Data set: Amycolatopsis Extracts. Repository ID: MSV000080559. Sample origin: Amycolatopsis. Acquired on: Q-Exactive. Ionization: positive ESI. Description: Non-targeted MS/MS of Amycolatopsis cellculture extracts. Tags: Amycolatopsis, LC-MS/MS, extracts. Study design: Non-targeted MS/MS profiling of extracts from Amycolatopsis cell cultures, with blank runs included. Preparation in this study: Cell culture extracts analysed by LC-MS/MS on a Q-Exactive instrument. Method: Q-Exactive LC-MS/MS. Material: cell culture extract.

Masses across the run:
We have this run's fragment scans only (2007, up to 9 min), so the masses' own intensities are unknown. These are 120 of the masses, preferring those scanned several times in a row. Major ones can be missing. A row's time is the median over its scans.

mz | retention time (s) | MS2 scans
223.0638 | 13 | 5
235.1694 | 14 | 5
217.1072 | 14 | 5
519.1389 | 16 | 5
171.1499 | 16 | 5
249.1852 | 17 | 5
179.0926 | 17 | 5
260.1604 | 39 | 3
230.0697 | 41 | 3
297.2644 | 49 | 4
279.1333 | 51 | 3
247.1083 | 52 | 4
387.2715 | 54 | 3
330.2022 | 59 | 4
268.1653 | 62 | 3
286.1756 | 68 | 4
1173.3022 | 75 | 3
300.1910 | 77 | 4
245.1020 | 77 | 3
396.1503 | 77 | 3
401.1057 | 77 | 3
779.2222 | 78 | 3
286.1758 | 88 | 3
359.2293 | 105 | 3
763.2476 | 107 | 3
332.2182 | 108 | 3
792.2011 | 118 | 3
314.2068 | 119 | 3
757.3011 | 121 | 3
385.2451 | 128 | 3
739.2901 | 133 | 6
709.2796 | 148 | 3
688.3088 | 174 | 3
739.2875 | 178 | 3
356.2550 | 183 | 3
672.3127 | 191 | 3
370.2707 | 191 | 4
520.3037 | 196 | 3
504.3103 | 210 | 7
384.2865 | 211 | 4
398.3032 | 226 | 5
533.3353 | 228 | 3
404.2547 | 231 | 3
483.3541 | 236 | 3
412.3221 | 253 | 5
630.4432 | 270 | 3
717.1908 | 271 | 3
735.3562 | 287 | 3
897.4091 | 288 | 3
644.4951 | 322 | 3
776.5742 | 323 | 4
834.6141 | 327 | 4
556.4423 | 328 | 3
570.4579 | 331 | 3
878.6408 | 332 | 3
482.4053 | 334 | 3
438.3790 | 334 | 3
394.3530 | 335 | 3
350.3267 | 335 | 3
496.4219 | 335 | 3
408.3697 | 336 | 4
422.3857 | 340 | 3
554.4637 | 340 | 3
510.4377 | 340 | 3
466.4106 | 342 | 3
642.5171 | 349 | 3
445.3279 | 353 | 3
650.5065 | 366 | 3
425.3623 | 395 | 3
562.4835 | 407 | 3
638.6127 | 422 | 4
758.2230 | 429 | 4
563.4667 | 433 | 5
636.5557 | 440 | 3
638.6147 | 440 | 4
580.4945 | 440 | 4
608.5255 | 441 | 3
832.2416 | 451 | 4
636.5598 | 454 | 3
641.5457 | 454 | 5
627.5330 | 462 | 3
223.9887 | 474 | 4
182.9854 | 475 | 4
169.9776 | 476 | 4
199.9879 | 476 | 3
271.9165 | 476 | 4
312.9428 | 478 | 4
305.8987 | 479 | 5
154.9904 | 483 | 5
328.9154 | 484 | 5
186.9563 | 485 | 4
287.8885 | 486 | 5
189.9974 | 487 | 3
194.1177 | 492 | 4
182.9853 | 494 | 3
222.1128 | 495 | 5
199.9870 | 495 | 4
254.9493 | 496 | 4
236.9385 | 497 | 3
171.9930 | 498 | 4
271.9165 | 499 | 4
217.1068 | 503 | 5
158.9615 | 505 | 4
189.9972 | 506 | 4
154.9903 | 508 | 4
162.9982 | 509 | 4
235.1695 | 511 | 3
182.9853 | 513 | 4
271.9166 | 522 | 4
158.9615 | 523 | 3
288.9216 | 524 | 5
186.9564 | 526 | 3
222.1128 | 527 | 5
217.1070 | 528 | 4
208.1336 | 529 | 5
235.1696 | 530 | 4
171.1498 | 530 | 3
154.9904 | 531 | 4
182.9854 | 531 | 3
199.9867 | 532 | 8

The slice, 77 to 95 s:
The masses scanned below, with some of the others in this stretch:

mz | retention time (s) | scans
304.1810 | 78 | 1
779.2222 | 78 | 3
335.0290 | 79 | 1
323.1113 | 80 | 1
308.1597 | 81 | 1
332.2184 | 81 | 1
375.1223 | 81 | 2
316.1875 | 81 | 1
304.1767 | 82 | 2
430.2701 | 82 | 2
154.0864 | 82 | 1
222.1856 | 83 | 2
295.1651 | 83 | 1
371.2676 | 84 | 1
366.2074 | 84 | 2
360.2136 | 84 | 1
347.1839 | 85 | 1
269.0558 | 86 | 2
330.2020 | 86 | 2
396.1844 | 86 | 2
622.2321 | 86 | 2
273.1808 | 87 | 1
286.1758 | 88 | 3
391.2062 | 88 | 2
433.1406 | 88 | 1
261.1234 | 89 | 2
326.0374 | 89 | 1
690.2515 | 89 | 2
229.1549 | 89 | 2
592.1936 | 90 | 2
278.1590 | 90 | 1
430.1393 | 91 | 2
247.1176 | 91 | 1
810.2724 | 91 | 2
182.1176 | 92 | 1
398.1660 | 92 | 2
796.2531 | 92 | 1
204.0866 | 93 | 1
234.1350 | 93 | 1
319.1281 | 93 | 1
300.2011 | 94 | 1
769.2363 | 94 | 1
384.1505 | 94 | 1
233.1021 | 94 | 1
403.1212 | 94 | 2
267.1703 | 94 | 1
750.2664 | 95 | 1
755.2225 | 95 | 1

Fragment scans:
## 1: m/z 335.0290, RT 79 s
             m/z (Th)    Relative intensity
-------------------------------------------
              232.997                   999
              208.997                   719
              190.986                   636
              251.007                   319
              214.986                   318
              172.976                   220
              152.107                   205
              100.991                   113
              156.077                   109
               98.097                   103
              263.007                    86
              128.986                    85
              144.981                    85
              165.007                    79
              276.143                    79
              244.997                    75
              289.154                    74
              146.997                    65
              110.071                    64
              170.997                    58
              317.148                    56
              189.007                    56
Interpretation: Formula candidates: C9H11N4O8S+, score 0.42. Mass differences fit C6H10O5 to 172.976. Small ions: 98.097 C6H12N+.

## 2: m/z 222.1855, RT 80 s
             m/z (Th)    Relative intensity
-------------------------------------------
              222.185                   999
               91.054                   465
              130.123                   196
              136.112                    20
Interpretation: C14H24NO+; most likely C14H24NO as [M]+. No structure assigned. Class: Benzene and substituted derivatives.
Ranked candidates for C14H24NO [M]+:
  19% C[N+](C)(CCCCCO)Cc1ccccc1 (in silico)
  81% none of these
Peaks:
  m/z 91.054 C7H7+ (loss of C7H17NO)
  m/z 130.123 C7H16NO+ (loss of C7H8)
  m/z 136.112 C9H14N+ (loss of C5H10O)
  m/z 222.185 C14H24NO+ precursor

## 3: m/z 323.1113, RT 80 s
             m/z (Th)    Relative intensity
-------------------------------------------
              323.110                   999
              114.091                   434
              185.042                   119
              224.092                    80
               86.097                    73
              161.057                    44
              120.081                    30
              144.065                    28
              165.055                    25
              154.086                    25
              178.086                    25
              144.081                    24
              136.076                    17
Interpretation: Mass differences fit C6H10O5 to 161.057. Small ions: 144.081 C10H10N+, 144.065 C6H10NO3+, 120.081 C8H10N+, 86.097 C5H12N+.

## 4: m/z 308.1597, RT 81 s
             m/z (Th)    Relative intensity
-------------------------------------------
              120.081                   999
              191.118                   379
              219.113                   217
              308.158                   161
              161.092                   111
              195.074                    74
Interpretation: C15H22N3O4+; most likely C15H21N3O4 as [M+H]+. No structure assigned. Class: Polypeptides.
Ranked candidates for C15H21N3O4 [M+H]+:
  45% Phe-Ala-Ala, CC(NC(=O)C(C)NC(=O)C(N)Cc1ccccc1)C(=O)O
  4% H-Ala-Phe-Ala-OH, CC(N)C(=O)NC(Cc1ccccc1)C(=O)NC(C)C(=O)O
  51% none of these
Peaks:
  m/z 120.081 C8H10N+ (loss of C7H12N2O4)
  m/z 161.092 C6H13N2O3+ (loss of C9H9NO)
  m/z 191.118 C11H15N2O+ (loss of C4H7NO3)
  m/z 219.113 C12H15N2O2+ (loss of C3H7NO2)
  m/z 308.158 C15H22N3O4+ precursor

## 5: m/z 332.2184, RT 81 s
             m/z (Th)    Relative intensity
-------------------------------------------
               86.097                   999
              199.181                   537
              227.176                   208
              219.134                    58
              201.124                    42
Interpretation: C15H30N3O5+; most likely C15H29N3O5 as [M+H]+. No structure assigned. Class: Polypeptides.
Peaks:
  m/z 86.097 C5H12N+
  m/z 199.181 C11H23N2O+ (loss of C4H7NO4)
  m/z 201.124 C9H17N2O3+ (loss of C6H13NO2)
  m/z 219.134 C9H19N2O4+ (loss of C6H11NO)
  m/z 227.176 C12H23N2O2+ (loss of C3H7NO3)

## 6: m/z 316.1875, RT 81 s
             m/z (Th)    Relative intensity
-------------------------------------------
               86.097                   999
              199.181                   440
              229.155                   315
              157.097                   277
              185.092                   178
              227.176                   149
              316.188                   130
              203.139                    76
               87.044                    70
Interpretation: C14H26N3O5+; most likely C14H25N3O5 as [M+H]+. No structure assigned.
Ranked candidates for C14H25N3O5 [M+H]+:
  14% Ser-Leu-Pro, CC(C)CC(NC(=O)C(N)CO)C(=O)N1CCCC1C(=O)O
  5% Ser-Ile-Pro, CCC(C)C(NC(=O)C(N)CO)C(=O)N1CCCC1C(=O)O
  4% Leu-Ser-Pro, CC(C)CC(N)C(=O)NC(CO)C(=O)N1CCCC1C(=O)O
  77% none of these
Peaks:
  m/z 86.097 C5H12N+
  m/z 87.044 C4H7O2+
  m/z 157.097 C7H13N2O2+ (loss of C7H13NO3)
  m/z 185.092 C8H13N2O3+ (loss of C6H13NO2)
  m/z 199.181 C11H23N2O+ (loss of C3H3NO4)
  m/z 203.139 C9H19N2O3+ (loss of C5H7NO2)
  m/z 227.176 C12H23N2O2+ (loss of C2H3NO3)
  m/z 229.155 C11H21N2O3+ (loss of C3H5NO2)
  m/z 316.188 C14H26N3O5+ precursor

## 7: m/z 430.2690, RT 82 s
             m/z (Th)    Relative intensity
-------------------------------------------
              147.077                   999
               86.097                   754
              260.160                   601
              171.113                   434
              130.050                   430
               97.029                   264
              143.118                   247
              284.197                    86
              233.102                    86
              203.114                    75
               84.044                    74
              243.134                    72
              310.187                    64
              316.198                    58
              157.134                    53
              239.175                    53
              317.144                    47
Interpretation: C19H36N5O6+; most likely C19H35N5O6 as [M+H]+. No structure assigned. Class: Polypeptides.
Ranked candidates for C19H35N5O6 [M+H]+:
  9% CC(C)CC(NC(=O)C(NC(=O)C(C)N)C(C)C)C(=O)NC(CCC(N)=O)C(=O)O (in silico)
  3% CCC(C)C(NC(=O)C(NC(=O)C(C)N)C(C)C)C(=O)NC(CCC(N)=O)C(=O)O (in silico)
  88% none of these
Peaks:
  m/z 84.044 C4H6NO+
  m/z 86.097 C5H12N+
  m/z 97.029 C5H5O2+
  m/z 130.050 C5H8NO3+
  m/z 143.118 C7H15N2O+
  m/z 147.077 C5H11N2O3+
  m/z 157.134 C8H17N2O+
  m/z 171.113 C8H15N2O2+
  m/z 203.114 C7H15N4O3+
  m/z 239.175 C13H23N2O2+ (loss of C6H13N3O4)
  m/z 243.134 C11H19N2O4+ (loss of C8H17N3O2)
  m/z 260.160 C11H22N3O4+ (loss of C8H14N2O2)
  m/z 284.197 C14H26N3O3+ (loss of C5H10N2O3)
  m/z 310.187 C14H24N5O3+ (loss of C5H12O3)
  m/z 316.198 C13H26N5O4+ (loss of C6H10O2)

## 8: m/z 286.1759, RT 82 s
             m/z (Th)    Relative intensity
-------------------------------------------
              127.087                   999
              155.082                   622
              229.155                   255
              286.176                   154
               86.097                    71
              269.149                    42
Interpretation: C13H24N3O4+; most likely C13H23N3O4 as [M+H]+. No structure assigned. Class: Polypeptides.
Ranked candidates for C13H23N3O4 [M+H]+:
  23% Gly-Pro-Leu, CC(C)CC(NC(=O)C1CCCN1C(=O)CN)C(=O)O
  19% Gly-Pro-Ile, CCC(C)C(NC(=O)C1CCCN1C(=O)CN)C(=O)O
  58% none of these
Peaks:
  m/z 86.097 C5H12N+
  m/z 127.087 C6H11N2O+ (loss of C7H13NO3)
  m/z 155.082 C7H11N2O2+ (loss of C6H13NO2)
  m/z 229.155 C11H21N2O3+ (loss of C2H3NO)
  m/z 269.149 C13H21N2O4+ (loss of NH3)
  m/z 286.176 C13H24N3O4+ precursor

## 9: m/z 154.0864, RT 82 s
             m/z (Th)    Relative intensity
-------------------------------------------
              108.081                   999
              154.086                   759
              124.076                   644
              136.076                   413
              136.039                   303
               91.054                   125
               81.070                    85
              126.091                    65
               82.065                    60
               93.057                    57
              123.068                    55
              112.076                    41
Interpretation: The ion is C8H12NO2+.
Peaks:
  m/z 81.070 C6H9+ (loss of C2H3NO2)
  m/z 82.065 C5H8N+ (loss of C3H4O2)
  m/z 91.054 C7H7+ (loss of CH5NO2)
  m/z 108.081 C7H10N+ (loss of CH2O2)
  m/z 112.076 C6H10NO+ (loss of C2H2O)
  m/z 124.076 C7H10NO+ (loss of CH2O)
  m/z 126.091 C7H12NO+ (loss of CO)
  m/z 136.076 C8H10NO+ (loss of H2O)
  m/z 154.086 C8H12NO2+ precursor

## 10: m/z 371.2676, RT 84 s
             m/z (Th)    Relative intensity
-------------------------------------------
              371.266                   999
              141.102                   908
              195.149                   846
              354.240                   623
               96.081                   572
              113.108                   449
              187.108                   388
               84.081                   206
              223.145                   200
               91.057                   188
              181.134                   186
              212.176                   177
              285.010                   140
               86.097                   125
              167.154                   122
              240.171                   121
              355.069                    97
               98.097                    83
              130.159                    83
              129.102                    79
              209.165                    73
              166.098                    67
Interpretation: Formula candidates: C18H35N4O4+, score 0.48; C21H36N2NaO2+, score 0.17. Mass differences fit NH3 to 354.240. Small ions: 167.154 C10H19N2+, 130.159 C8H20N+, 113.108 C6H13N2+, 98.097 C6H12N+, 96.081 C6H10N+, 86.097 C5H12N+, 84.081 C5H10N+.

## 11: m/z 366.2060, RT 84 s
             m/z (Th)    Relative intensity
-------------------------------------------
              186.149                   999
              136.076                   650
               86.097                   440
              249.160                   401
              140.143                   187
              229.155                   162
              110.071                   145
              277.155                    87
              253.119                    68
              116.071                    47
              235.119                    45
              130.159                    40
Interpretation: Formula candidates: C15H32N3O5S+, score 0.18. Small ions: 140.143 C9H18N+, 86.097 C5H12N+.

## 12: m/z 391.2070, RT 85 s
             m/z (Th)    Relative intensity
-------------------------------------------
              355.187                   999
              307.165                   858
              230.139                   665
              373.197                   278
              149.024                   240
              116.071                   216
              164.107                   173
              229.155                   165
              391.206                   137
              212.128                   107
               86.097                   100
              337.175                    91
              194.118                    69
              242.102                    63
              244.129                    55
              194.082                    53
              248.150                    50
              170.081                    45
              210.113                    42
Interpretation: C17H31N2O8+; most likely C17H30N2O8 as [M+H]+. No structure assigned. Class: Carboxylic acids and derivatives.
Ranked candidates for C17H30N2O8 [M+H]+:
  15% CC(C)CC(NCC(=O)C(O)C(O)C(O)CO)C(=O)N1CCCC1C(=O)O (in silico)
  85% none of these
Peaks:
  m/z 86.097 C5H12N+
  m/z 116.071 C5H10NO2+
  m/z 149.024 C8H5O3+
  m/z 164.107 C10H14NO+
  m/z 170.081 C8H12NO3+
  m/z 194.082 C10H12NO3+
  m/z 194.118 C11H16NO2+ (loss of C6H15NO6)
  m/z 210.113 C11H16NO3+ (loss of C6H15NO5)
  m/z 212.128 C11H18NO3+ (loss of C6H13NO5)
  m/z 229.155 C11H21N2O3+ (loss of C6H10O5)
  m/z 230.139 C11H20NO4+ (loss of C6H11NO4)
  m/z 242.102 C11H16NO5+ (loss of C6H15NO3)
  m/z 248.150 C11H22NO5+ (loss of C6H9NO3)
  m/z 307.165 C16H23N2O4+
  m/z 337.175 C17H25N2O5+ (loss of 3 H2O)
  m/z 355.187 C17H27N2O6+ (loss of 2 H2O)
  m/z 373.197 C17H29N2O7+ (loss of H2O)
  m/z 391.206 C17H31N2O8+ precursor

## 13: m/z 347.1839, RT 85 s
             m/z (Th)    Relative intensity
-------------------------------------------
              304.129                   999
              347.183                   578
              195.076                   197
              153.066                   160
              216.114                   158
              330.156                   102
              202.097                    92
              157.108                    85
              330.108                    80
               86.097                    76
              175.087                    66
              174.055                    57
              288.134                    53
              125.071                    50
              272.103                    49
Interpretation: Small ions: 86.097 C5H12N+.

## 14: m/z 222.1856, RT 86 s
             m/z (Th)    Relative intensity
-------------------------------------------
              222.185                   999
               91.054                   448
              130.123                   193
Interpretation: C14H24NO+; most likely C14H24NO as [M]+. No structure assigned. Class: Benzene and substituted derivatives.
Ranked candidates for C14H24NO [M]+:
  19% C[N+](C)(CCCCCO)Cc1ccccc1 (in silico)
  81% none of these
Peaks:
  m/z 91.054 C7H7+ (loss of C7H17NO)
  m/z 130.123 C7H16NO+ (loss of C7H8)
  m/z 222.185 C14H24NO+ precursor

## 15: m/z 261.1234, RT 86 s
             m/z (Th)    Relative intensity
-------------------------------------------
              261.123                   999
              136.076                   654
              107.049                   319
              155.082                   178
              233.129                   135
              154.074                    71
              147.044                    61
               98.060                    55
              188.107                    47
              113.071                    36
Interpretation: Level 3: C14H16N2O3 | [M+H]+ | cyclo(tyrosyl-prolyl) or isomer | O=C1C(Cc2ccc(O)cc2)N=C(O)C2CCCN12. Belongs to Organic acids and derivatives > Carboxylic acids and derivatives.
Peaks:
  m/z 98.060 C5H8NO+ (loss of C9H9NO2)
  m/z 107.049 C7H7O+ (loss of C7H10N2O2)
  m/z 113.071 C5H9N2O+ (loss of C9H8O2)
  m/z 136.076 C8H10NO+ (loss of C6H7NO2)
  m/z 147.044 C9H7O2+ (loss of C5H10N2O)
  m/z 154.074 C7H10N2O2+•
  m/z 155.082 C7H11N2O2+ (loss of C7H6O)
  m/z 188.107 C12H14NO+ (loss of C2H3NO2)
  m/z 233.129 C13H17N2O2+ (loss of CO)
  m/z 261.123 C14H17N2O3+ precursor

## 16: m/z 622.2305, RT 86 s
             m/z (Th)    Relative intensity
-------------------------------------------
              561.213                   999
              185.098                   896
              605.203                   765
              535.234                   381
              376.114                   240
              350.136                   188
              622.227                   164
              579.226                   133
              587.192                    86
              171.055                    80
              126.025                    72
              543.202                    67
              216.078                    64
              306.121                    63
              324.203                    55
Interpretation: Formula candidates: C22H44N3O13S2+, score 0.09. Mass differences fit NH3 to 605.203, HNCO to 579.226.

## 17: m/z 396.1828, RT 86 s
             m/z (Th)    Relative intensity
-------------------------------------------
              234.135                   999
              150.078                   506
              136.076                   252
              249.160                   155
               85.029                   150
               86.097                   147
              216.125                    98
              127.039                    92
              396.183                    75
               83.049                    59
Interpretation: Small ions: 86.097 C5H12N+, 85.029 C4H5O2+, 83.049 C5H7O+.

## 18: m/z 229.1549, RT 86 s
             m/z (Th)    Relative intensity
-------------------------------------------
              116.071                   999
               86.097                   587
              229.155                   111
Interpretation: C11H21N2O3+; most likely C11H20N2O3 as [M+H]+. No structure assigned.
Ranked candidates for C11H20N2O3 [M+H]+:
  29% H-Ile-Pro-OH, CCC(C)C(N)C(=O)N1CCCC1C(=O)O
  17% Leucylproline, CC(C)CC(N)C(=O)N1CCCC1C(=O)O
  54% none of these
Peaks:
  m/z 86.097 C5H12N+ (loss of C6H9NO3)
  m/z 116.071 C5H10NO2+ (loss of C6H11NO)
  m/z 229.155 C11H21N2O3+ precursor

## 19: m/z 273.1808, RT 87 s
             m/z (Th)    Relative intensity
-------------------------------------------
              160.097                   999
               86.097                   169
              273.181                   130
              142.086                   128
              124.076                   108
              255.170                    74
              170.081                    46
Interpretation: C13H25N2O4+; most likely C13H24N2O4 as [M+H]+. No structure assigned.
Ranked candidates for C13H24N2O4 [M+H]+:
  14% CC(C)CC(N)C(=O)N1CCCC1C(O)CC(=O)O (in silico)
  5% CCC(C)C(N)C(=O)N1CCCC1C(O)CC(=O)O (in silico)
  81% none of these
Peaks:
  m/z 86.097 C5H12N+ (loss of C8H13NO4)
  m/z 124.076 C7H10NO+ (loss of C6H15NO3)
  m/z 142.086 C7H12NO2+ (loss of C6H13NO2)
  m/z 160.097 C7H14NO3+ (loss of C6H11NO)
  m/z 170.081 C8H12NO3+ (loss of C5H13NO)
  m/z 255.170 C13H23N2O3+ (loss of H2O)
  m/z 273.181 C13H25N2O4+ precursor

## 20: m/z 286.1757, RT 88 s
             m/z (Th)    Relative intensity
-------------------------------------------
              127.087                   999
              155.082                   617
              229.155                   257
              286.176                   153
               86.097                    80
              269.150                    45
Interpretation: C13H24N3O4+; most likely C13H23N3O4 as [M+H]+. No structure assigned. Class: Polypeptides.
Ranked candidates for C13H23N3O4 [M+H]+:
  23% Gly-Pro-Leu, CC(C)CC(NC(=O)C1CCCN1C(=O)CN)C(=O)O
  19% Gly-Pro-Ile, CCC(C)C(NC(=O)C1CCCN1C(=O)CN)C(=O)O
  58% none of these
Peaks:
  m/z 86.097 C5H12N+
  m/z 127.087 C6H11N2O+ (loss of C7H13NO3)
  m/z 155.082 C7H11N2O2+ (loss of C6H13NO2)
  m/z 229.155 C11H21N2O3+ (loss of C2H3NO)
  m/z 269.150 C13H21N2O4+ (loss of NH3)
  m/z 286.176 C13H24N3O4+ precursor

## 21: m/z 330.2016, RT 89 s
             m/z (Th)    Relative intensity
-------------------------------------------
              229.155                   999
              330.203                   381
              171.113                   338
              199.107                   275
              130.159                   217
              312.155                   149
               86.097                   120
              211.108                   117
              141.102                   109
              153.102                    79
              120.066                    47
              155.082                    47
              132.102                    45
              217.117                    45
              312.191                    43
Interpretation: C15H28N3O5+; most likely C15H27N3O5 as [M+H]+. No structure assigned.
Ranked candidates for C15H27N3O5 [M+H]+:
  30% Thr-Pro-Ile, CCC(C)C(NC(=O)C1CCCN1C(=O)C(N)C(C)O)C(=O)O
  14% Thr-Pro-Leu, CC(C)CC(NC(=O)C1CCCN1C(=O)C(N)C(C)O)C(=O)O
  56% none of these
Peaks:
  m/z 86.097 C5H12N+
  m/z 120.066 C4H10NO3+
  m/z 130.159 C8H20N+
  m/z 132.102 C6H14NO2+ (loss of C9H14N2O3)
  m/z 141.102 C7H13N2O+ (loss of C8H15NO4)
  m/z 153.102 C8H13N2O+ (loss of C7H15NO4)
  m/z 155.082 C7H11N2O2+ (loss of C8H17NO3)
  m/z 171.113 C8H15N2O2+ (loss of C7H13NO3)
  m/z 199.107 C9H15N2O3+ (loss of C6H13NO2)
  m/z 211.108 C10H15N2O3+ (loss of C5H13NO2)
  m/z 229.155 C11H21N2O3+ (loss of C4H7NO2)
  m/z 312.191 C15H26N3O4+ (loss of H2O)
  m/z 330.203 C15H28N3O5+ precursor

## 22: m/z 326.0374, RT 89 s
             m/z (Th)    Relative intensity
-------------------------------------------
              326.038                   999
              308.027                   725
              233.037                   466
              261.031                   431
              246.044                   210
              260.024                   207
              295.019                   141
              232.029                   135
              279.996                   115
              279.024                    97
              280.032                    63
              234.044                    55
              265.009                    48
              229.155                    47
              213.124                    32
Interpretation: Likely Urothion, CSc1c(C(O)CO)sc2nc3nc(N)[nH]c(=O)c3nc12 (C11H11N5O3S2, [M+H]+). Class: Pteridines and derivatives.
Ranked candidates for C11H11N5O3S2 [M+H]+:
  76% Urothion, CSc1c(C(O)CO)sc2nc3nc(N)[nH]c(=O)c3nc12
  24% none of these
Peaks:
  m/z 232.029 C9H6N5OS+ (loss of C2H6O2S)
  m/z 234.044 C9H8N5OS+ (loss of C2H4O2S)
  m/z 246.044 C10H8N5OS+ (loss of CH4O2S)
  m/z 260.024 C10H6N5O2S+
  m/z 261.031 C10H7N5O2S+•
  m/z 279.024 C10H9N5OS2+•
  m/z 279.996 C9H6N5O2S2+ (loss of C2H6O)
  m/z 280.032 C10H10N5OS2+ (loss of CH2O2)
  m/z 295.019 C10H9N5O2S2+•
  m/z 308.027 C11H10N5O2S2+ (loss of H2O)
  m/z 326.038 C11H12N5O3S2+ precursor

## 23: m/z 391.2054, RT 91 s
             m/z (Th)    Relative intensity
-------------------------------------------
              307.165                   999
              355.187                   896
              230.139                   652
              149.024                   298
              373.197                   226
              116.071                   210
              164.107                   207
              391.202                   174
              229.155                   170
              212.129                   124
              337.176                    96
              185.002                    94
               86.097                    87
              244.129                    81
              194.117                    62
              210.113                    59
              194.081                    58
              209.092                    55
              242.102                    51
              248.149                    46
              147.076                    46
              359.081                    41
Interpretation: C17H31N2O8+; most likely C17H30N2O8 as [M+H]+. No structure assigned.
Ranked candidates for C17H30N2O8 [M+H]+:
  15% CC(C)CC(NCC(=O)C(O)C(O)C(O)CO)C(=O)N1CCCC1C(=O)O (in silico)
  85% none of these
Peaks:
  m/z 86.097 C5H12N+
  m/z 116.071 C5H10NO2+
  m/z 147.076 C5H11N2O3+
  m/z 149.024 C8H5O3+
  m/z 164.107 C10H14NO+
  m/z 194.081 C10H12NO3+
  m/z 194.117 C11H16NO2+ (loss of C6H15NO6)
  m/z 209.092 C10H13N2O3+
  m/z 210.113 C11H16NO3+ (loss of C6H15NO5)
  m/z 212.129 C11H18NO3+ (loss of C6H13NO5)
  m/z 229.155 C11H21N2O3+ (loss of C6H10O5)
  m/z 230.139 C11H20NO4+ (loss of C6H11NO4)
  m/z 242.102 C11H16NO5+ (loss of C6H15NO3)
  m/z 248.149 C11H22NO5+ (loss of C6H9NO3)
  m/z 307.165 C16H23N2O4+
  m/z 337.176 C17H25N2O5+ (loss of 3 H2O)
  m/z 355.187 C17H27N2O6+ (loss of 2 H2O)
  m/z 373.197 C17H29N2O7+ (loss of H2O)

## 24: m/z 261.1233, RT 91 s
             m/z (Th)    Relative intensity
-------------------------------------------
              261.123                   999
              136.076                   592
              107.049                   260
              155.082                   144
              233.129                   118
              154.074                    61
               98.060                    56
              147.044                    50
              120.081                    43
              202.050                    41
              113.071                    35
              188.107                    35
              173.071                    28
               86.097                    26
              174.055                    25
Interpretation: Formula C14H16N2O3, ion [M+H]+. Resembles cyclo(tyrosyl-prolyl) (O=C1C(Cc2ccc(O)cc2)N=C(O)C2CCCN12) but not peak for peak; possibly an isomer. (Organic acids and derivatives > Carboxylic acids and derivatives).
Peaks:
  m/z 98.060 C5H8NO+ (loss of C9H9NO2)
  m/z 107.049 C7H7O+ (loss of C7H10N2O2)
  m/z 113.071 C5H9N2O+ (loss of C9H8O2)
  m/z 136.076 C8H10NO+ (loss of C6H7NO2)
  m/z 147.044 C9H7O2+ (loss of C5H10N2O)
  m/z 154.074 C7H10N2O2+•
  m/z 155.082 C7H11N2O2+ (loss of C7H6O)
  m/z 188.107 C12H14NO+ (loss of C2H3NO2)
  m/z 233.129 C13H17N2O2+ (loss of CO)
  m/z 261.123 C14H17N2O3+ precursor

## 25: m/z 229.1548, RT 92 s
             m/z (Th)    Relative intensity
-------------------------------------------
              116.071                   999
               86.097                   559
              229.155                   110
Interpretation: C11H21N2O3+; most likely C11H20N2O3 as [M+H]+. No structure assigned.
Ranked candidates for C11H20N2O3 [M+H]+:
  29% H-Ile-Pro-OH, CCC(C)C(N)C(=O)N1CCCC1C(=O)O
  17% Leucylproline, CC(C)CC(N)C(=O)N1CCCC1C(=O)O
  54% none of these
Peaks:
  m/z 86.097 C5H12N+ (loss of C6H9NO3)
  m/z 116.071 C5H10NO2+ (loss of C6H11NO)
  m/z 229.155 C11H21N2O3+ precursor

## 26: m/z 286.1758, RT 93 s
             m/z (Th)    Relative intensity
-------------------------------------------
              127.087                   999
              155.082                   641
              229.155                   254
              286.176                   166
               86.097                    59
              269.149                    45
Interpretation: C13H24N3O4+; most likely C13H23N3O4 as [M+H]+. No structure assigned. Class: Polypeptides.
Ranked candidates for C13H23N3O4 [M+H]+:
  23% Gly-Pro-Leu, CC(C)CC(NC(=O)C1CCCN1C(=O)CN)C(=O)O
  19% Gly-Pro-Ile, CCC(C)C(NC(=O)C1CCCN1C(=O)CN)C(=O)O
  58% none of these
Peaks:
  m/z 86.097 C5H12N+
  m/z 127.087 C6H11N2O+ (loss of C7H13NO3)
  m/z 155.082 C7H11N2O2+ (loss of C6H13NO2)
  m/z 229.155 C11H21N2O3+ (loss of C2H3NO)
  m/z 269.149 C13H21N2O4+ (loss of NH3)
  m/z 286.176 C13H24N3O4+ precursor

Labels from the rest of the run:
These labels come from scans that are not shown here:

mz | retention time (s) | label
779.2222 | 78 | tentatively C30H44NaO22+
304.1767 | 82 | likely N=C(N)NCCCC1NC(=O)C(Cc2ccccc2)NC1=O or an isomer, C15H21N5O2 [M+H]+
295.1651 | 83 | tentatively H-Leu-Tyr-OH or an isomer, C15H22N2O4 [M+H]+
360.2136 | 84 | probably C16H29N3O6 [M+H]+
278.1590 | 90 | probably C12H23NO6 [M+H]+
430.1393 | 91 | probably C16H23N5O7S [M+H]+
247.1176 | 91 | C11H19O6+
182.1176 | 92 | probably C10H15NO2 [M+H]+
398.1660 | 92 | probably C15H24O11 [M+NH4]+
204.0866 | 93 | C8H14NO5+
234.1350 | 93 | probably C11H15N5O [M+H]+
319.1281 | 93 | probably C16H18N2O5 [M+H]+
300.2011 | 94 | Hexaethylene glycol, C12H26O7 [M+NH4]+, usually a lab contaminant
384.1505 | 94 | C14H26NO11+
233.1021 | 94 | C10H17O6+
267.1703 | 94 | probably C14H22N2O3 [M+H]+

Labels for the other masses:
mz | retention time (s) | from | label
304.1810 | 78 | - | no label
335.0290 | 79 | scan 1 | no label
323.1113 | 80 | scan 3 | no label
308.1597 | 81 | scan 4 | probably C15H21N3O4 [M+H]+
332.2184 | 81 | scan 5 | probably C15H29N3O5 [M+H]+
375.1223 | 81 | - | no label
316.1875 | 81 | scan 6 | probably C14H25N3O5 [M+H]+
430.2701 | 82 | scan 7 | probably C19H35N5O6 [M+H]+
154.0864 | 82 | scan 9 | C8H12NO2+
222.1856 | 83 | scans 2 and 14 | probably C14H24NO [M]+
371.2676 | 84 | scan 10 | no label
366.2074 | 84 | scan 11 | no label
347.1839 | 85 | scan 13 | no label
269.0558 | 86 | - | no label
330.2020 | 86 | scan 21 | probably C15H27N3O5 [M+H]+
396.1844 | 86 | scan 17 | no label
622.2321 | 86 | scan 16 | no label
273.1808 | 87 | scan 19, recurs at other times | probably C13H24N2O4 [M+H]+ (perhaps background, or a peak's tail)
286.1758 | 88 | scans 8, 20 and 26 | probably C13H23N3O4 [M+H]+
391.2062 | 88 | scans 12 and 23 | probably C17H30N2O8 [M+H]+
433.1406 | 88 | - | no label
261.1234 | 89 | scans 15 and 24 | tentatively cyclo(tyrosyl-prolyl) or an isomer, C14H16N2O3 [M+H]+
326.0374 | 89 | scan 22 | likely Urothion, C11H11N5O3S2 [M+H]+
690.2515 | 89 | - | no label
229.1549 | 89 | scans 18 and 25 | probably C11H20N2O3 [M+H]+
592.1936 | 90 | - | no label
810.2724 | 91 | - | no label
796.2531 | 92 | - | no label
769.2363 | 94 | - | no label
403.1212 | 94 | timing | probably [M+Na]+ of the molecule that gives 398.1660 (C15H24O11)
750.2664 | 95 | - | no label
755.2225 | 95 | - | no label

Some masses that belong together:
- At 92 s, 2 masses probably come from one molecule, C15H24O11: 398.1660 [M+NH4]+ and 403.1212 [M+Na]+.